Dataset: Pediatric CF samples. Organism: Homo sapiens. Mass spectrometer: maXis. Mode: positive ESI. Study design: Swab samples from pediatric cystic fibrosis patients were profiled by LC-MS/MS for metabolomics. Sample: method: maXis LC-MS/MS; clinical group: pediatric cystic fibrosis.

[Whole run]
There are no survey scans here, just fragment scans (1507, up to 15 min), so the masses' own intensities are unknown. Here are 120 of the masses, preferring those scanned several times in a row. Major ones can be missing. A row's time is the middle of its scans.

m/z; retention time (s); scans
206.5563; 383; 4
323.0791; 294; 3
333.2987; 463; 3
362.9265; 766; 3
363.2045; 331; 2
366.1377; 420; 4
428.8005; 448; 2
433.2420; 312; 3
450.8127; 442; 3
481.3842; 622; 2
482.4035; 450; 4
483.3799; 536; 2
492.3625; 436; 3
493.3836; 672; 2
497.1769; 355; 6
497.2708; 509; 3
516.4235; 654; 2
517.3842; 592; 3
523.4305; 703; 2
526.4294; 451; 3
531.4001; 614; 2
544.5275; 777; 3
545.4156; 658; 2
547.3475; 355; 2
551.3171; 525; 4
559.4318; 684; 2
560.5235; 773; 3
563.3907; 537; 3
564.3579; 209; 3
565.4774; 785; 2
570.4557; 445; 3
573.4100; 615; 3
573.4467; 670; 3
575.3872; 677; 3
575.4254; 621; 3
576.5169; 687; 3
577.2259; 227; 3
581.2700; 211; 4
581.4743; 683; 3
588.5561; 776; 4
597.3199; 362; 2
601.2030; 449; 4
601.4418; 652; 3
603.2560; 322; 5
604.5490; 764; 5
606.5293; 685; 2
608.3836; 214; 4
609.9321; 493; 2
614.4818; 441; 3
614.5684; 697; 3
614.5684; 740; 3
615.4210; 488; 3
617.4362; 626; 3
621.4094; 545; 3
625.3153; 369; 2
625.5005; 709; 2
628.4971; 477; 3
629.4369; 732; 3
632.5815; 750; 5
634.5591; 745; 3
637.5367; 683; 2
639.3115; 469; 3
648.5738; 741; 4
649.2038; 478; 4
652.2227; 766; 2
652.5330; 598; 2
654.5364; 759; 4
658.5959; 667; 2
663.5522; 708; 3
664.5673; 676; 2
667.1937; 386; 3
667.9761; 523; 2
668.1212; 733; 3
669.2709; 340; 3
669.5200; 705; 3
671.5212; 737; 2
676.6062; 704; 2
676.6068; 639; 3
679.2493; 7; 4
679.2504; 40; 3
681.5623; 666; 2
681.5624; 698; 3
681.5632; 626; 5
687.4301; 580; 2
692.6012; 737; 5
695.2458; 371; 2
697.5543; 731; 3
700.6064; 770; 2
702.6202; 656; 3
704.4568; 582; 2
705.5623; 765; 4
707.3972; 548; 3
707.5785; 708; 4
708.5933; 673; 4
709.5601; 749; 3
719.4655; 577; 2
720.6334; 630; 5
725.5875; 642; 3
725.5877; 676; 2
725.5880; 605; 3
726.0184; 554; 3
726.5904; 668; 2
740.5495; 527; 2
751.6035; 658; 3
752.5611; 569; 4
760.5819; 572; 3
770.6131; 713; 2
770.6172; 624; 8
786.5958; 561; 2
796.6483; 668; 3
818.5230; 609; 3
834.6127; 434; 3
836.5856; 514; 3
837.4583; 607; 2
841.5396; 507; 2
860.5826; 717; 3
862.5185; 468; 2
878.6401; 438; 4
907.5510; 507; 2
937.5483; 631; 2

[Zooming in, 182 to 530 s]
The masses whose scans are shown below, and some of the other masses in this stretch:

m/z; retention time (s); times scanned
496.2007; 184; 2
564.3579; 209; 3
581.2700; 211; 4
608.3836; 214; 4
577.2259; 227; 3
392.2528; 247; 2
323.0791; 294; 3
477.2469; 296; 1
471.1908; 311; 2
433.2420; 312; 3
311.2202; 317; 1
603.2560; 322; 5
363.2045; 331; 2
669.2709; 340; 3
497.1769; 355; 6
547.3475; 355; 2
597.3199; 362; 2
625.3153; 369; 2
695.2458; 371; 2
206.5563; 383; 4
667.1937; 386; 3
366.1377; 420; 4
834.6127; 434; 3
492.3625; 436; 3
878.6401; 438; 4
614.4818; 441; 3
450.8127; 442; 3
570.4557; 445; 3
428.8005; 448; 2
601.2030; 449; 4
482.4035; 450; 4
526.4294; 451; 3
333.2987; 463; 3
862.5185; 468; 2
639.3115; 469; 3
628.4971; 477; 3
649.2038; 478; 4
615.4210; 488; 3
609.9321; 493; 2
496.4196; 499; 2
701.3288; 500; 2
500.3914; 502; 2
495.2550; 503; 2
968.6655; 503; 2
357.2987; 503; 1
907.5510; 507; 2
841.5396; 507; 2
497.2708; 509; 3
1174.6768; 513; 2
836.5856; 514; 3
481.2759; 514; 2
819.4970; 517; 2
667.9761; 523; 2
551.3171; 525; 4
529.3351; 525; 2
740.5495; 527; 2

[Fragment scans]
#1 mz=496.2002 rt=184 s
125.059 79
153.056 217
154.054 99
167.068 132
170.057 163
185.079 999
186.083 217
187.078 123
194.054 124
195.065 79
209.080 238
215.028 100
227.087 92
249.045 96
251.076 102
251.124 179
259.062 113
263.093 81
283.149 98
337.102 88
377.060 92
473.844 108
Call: Composition C20H34NO13+; not identified further. Confidence 0.98.
Peaks: 259.062: C17H9NO2+• | 251.076: C9H15O8+ | 209.080: C11H13O4+ | 195.065: C10H11O4+ | 185.079: C9H13O4+ | 170.057: C8H10O4+• | 153.056: C11H7N+• | 125.059: C7H9O2+

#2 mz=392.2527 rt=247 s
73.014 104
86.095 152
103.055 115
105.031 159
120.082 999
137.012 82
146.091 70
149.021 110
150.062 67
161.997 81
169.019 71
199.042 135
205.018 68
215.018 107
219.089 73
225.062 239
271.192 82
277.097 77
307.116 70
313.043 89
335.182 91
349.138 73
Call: Best ion formula, uncertain: C21H34N3O4+.

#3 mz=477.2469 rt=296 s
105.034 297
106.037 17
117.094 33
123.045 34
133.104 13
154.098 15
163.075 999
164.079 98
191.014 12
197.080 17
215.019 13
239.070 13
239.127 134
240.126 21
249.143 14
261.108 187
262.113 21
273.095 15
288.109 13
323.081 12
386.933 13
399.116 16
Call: Composition C26H37O8+; not identified further. Confidence 0.99. Class: Benzene and substituted derivatives.
Peaks: 239.127: C13H19O4+ | 163.075: C10H11O2+ | 105.034: C7H5O+

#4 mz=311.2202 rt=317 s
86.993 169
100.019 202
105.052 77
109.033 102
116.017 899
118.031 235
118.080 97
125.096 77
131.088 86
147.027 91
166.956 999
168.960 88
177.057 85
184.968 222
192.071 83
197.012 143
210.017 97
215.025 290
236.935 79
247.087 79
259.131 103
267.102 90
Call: Best ion formula, uncertain: C18H31O4+. Another ion of the same compound would help confirm this. Some main peaks are unassigned, so the spectrum may be mixed.

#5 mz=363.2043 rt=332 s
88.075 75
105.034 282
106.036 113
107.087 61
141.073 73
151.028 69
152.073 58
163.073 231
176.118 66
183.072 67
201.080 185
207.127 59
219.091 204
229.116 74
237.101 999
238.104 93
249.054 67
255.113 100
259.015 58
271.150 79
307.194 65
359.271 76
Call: Fragments with one fitting formula: 88.075 C4H10NO+.

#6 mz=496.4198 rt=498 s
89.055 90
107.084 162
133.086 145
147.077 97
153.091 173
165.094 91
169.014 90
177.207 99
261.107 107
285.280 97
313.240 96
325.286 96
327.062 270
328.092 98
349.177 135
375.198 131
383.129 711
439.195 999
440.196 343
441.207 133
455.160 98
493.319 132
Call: Best ion formula, uncertain: C26H58NO7+. This scan alone may not settle the call. Some main peaks are unassigned, so the spectrum may be mixed.

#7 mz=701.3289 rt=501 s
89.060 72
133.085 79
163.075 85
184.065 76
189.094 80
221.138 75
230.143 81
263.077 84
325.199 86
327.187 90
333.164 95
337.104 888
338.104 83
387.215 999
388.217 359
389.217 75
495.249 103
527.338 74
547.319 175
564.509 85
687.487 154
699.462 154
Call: Candidate ion formulas, none certain: C40H44F3N4O4+, score 0.52. If right, neutral C40H43F3N4O4, [M+H]+. Under C40H44F3N4O4+: fragment formulas: 263.077 C11H11N4O4+, 189.094 C7H11F2N4+, 163.075 C10H11O2+.

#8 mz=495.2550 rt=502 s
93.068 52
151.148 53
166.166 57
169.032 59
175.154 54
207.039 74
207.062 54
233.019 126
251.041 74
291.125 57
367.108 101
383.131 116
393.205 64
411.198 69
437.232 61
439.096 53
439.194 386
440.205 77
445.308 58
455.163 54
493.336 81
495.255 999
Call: Best ion formula, uncertain: C24H40NaO9+. Another ion of the same compound would help confirm this.

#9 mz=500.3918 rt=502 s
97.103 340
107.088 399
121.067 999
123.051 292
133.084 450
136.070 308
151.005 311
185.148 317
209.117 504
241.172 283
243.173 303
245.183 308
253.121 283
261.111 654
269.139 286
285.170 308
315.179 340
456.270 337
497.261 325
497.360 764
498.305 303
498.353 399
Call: Best ion formula, uncertain: C28H54NO6+. This scan alone may not settle the call.

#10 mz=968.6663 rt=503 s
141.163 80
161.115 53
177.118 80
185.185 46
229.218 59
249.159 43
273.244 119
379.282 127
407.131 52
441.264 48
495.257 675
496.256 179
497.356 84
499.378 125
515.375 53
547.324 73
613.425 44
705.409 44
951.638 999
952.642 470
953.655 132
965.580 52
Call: Neutral losses: NH3 to 951.638. Fragments with one fitting formula: 141.163 C10H21+.

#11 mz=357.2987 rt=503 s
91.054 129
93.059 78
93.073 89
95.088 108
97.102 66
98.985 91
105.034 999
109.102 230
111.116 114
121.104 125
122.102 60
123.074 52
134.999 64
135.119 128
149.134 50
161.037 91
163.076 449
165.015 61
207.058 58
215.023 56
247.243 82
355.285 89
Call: Composition C21H41O4+; not identified further. Confidence 0.93.
Peaks: 111.116: C8H15+ | 105.034: C7H5O+ | 91.054: C7H7+

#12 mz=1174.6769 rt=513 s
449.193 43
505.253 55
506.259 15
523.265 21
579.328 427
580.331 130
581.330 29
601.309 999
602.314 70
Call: Best ion formula, uncertain: C56H106NO20P2+. Another ion of the same compound would help confirm this. Some main peaks are unassigned, so the spectrum may be mixed.

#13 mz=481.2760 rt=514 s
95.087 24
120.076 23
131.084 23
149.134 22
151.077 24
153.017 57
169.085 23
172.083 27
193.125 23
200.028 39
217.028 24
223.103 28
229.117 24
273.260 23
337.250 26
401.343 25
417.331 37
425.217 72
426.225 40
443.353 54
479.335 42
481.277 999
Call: Best ion formula, uncertain: C24H42NaO8+. Another ion of the same compound would help confirm this.

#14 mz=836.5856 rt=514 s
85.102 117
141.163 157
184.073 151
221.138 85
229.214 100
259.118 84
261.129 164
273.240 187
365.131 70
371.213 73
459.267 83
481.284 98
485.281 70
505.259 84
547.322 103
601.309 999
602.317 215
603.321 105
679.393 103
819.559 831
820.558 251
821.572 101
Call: Neutral losses: NH3 to 819.559. Fragments with one fitting formula: 141.163 C10H21+.

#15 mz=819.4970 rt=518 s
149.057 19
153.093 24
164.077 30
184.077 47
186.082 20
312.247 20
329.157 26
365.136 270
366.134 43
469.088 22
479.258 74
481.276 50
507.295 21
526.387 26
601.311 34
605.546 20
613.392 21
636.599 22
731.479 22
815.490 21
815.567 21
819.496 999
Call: Unknown.

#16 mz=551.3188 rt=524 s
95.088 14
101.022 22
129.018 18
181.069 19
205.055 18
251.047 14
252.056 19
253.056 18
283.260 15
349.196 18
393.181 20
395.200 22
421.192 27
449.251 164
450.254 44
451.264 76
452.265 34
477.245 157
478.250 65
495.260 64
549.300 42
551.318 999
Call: C28H48NaO9+; most likely C28H48O9 as [M+Na]+. No structure assigned. Another ion of the same compound would help confirm this. Confidence 0.80.
Peaks: 551.318: C28H48NaO9+ (precursor) | 477.245: C24H38NaO8+ (loss of C4H10O) | 451.264: C23H40NaO7+ | 349.196: C18H30NaO5+ | 129.018: C5H5O4+ | 101.022: C4H5O3+

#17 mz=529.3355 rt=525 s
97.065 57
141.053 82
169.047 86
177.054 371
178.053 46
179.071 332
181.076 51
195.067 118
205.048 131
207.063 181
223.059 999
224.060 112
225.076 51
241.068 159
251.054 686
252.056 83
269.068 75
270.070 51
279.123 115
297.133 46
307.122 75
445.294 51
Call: Comes out with scan 16, and together they fit one molecule, C28H48O9, as [M+Na]+ there and [M+H]+ here. So this ion is probably C28H49O9+.
Peaks: 445.294: C27H41O5+ | 297.133: C15H21O6+ | 279.123: C15H19O5+ | 251.054: C12H11O6+ | 223.059: C11H11O5+ | 177.054: C10H9O3+ | 141.053: C7H9O3+ | 97.065: C6H9O+

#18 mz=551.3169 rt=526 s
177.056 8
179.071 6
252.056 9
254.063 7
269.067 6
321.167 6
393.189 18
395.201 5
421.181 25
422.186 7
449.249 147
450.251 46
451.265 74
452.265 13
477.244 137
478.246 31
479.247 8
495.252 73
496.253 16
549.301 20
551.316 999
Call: C28H48NaO9+; most likely C28H48O9 as [M+Na]+. No structure assigned. Another ion of the same compound would help confirm this. Confidence 0.82.
Peaks: 551.316: C28H48NaO9+ (precursor) | 477.244: C24H38NaO8+ (loss of C4H10O) | 449.249: C23H38NaO7+ | 421.181: C20H30NaO8+ | 393.189: C19H30NaO7+ | 179.071: C10H11O3+

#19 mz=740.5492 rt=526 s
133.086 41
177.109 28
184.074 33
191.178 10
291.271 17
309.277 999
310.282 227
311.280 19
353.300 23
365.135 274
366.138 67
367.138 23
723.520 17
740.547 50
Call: C38H78NO12+; most likely C38H74O12 as [M+NH4]+. No structure assigned. Confidence 0.93.
Chance of each structure for C38H74O12 [M+NH4]+: CCCCCCCCC=CCCCCCCCC(=O)OCCOCCOCCOCCOCCOCCOCCOCCOCCOCCO (in silico) 0.22 | other 0.78
Peaks: 740.547: C38H78NO12+ (precursor) | 309.277: C20H37O2+ | 133.086: C6H13O3+

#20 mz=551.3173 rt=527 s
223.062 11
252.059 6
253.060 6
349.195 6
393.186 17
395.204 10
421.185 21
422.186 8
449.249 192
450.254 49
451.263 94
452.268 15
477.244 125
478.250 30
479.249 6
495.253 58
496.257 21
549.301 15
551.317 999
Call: C28H48NaO9+; most likely C28H48O9 as [M+Na]+. No structure assigned. Another ion of the same compound would help confirm this. Confidence 0.82.
Peaks: 551.317: C28H48NaO9+ (precursor) | 495.253: C24H40NaO9+ (loss of C4H8) | 478.250: C24H39NaO8+• | 477.244: C24H38NaO8+ (loss of C4H10O) | 449.249: C23H38NaO7+ | 393.186: C19H30NaO7+

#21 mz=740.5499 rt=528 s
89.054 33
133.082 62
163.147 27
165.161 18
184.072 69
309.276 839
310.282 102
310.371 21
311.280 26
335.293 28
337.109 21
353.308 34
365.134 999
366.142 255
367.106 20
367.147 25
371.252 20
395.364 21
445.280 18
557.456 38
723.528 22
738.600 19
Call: Composition C38H78NO12+; not identified further. This scan alone may not settle the call.

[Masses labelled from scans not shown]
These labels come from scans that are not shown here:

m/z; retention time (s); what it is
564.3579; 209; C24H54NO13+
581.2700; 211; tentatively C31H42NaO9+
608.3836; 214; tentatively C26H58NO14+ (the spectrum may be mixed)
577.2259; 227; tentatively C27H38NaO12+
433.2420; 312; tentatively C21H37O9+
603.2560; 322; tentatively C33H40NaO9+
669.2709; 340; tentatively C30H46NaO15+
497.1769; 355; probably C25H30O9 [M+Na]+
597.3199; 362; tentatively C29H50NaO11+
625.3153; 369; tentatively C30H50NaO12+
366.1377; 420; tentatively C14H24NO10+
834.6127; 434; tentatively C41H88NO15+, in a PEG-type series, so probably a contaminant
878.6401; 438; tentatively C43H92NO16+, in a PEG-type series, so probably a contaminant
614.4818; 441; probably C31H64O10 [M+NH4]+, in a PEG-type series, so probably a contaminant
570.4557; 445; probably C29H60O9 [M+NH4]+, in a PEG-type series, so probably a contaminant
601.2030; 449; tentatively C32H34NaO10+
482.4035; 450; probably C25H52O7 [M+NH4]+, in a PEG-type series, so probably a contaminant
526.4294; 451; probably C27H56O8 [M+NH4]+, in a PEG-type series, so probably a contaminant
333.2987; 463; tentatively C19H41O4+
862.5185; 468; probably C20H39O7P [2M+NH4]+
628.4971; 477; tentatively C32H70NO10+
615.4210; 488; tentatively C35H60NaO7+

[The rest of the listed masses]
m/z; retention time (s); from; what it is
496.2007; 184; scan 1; C20H34NO13+
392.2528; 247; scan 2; tentatively C21H34N3O4+
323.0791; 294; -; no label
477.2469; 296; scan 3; C26H37O8+
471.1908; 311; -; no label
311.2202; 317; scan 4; tentatively C18H31O4+ (the spectrum may be mixed)
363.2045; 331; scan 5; no label
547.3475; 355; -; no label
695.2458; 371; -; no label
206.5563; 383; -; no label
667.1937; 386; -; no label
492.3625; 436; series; probably an ethoxylated polymer, in a series 44.026 Da apart in neutral mass
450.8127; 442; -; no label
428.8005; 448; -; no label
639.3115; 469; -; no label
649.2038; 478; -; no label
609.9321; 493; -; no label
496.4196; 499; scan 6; tentatively C26H58NO7+ (the spectrum may be mixed)
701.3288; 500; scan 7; no label
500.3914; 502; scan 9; tentatively C28H54NO6+
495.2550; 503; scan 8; tentatively C24H40NaO9+
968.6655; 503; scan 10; no label
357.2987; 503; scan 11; C21H41O4+
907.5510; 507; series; probably an ethoxylated polymer, in a series 44.026 Da apart in neutral mass
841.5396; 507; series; probably an ethoxylated polymer, in a series 44.026 Da apart in neutral mass
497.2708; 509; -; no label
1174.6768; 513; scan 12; tentatively C56H106NO20P2+ (the spectrum may be mixed)
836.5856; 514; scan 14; no label
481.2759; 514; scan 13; tentatively C24H42NaO8+
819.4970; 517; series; probably an ethoxylated polymer, in a series 44.026 Da apart in neutral mass
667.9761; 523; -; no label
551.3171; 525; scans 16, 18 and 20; probably C28H48O9 [M+Na]+
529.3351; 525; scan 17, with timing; probably [M+H]+ of the molecule that gives 551.3171 (C28H48O9)
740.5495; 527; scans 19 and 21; probably C38H74O12 [M+NH4]+

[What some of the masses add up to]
- At 525 s, 2 masses probably come from one molecule, C28H48O9: 551.3171 [M+Na]+ and 529.3351 [M+H]+.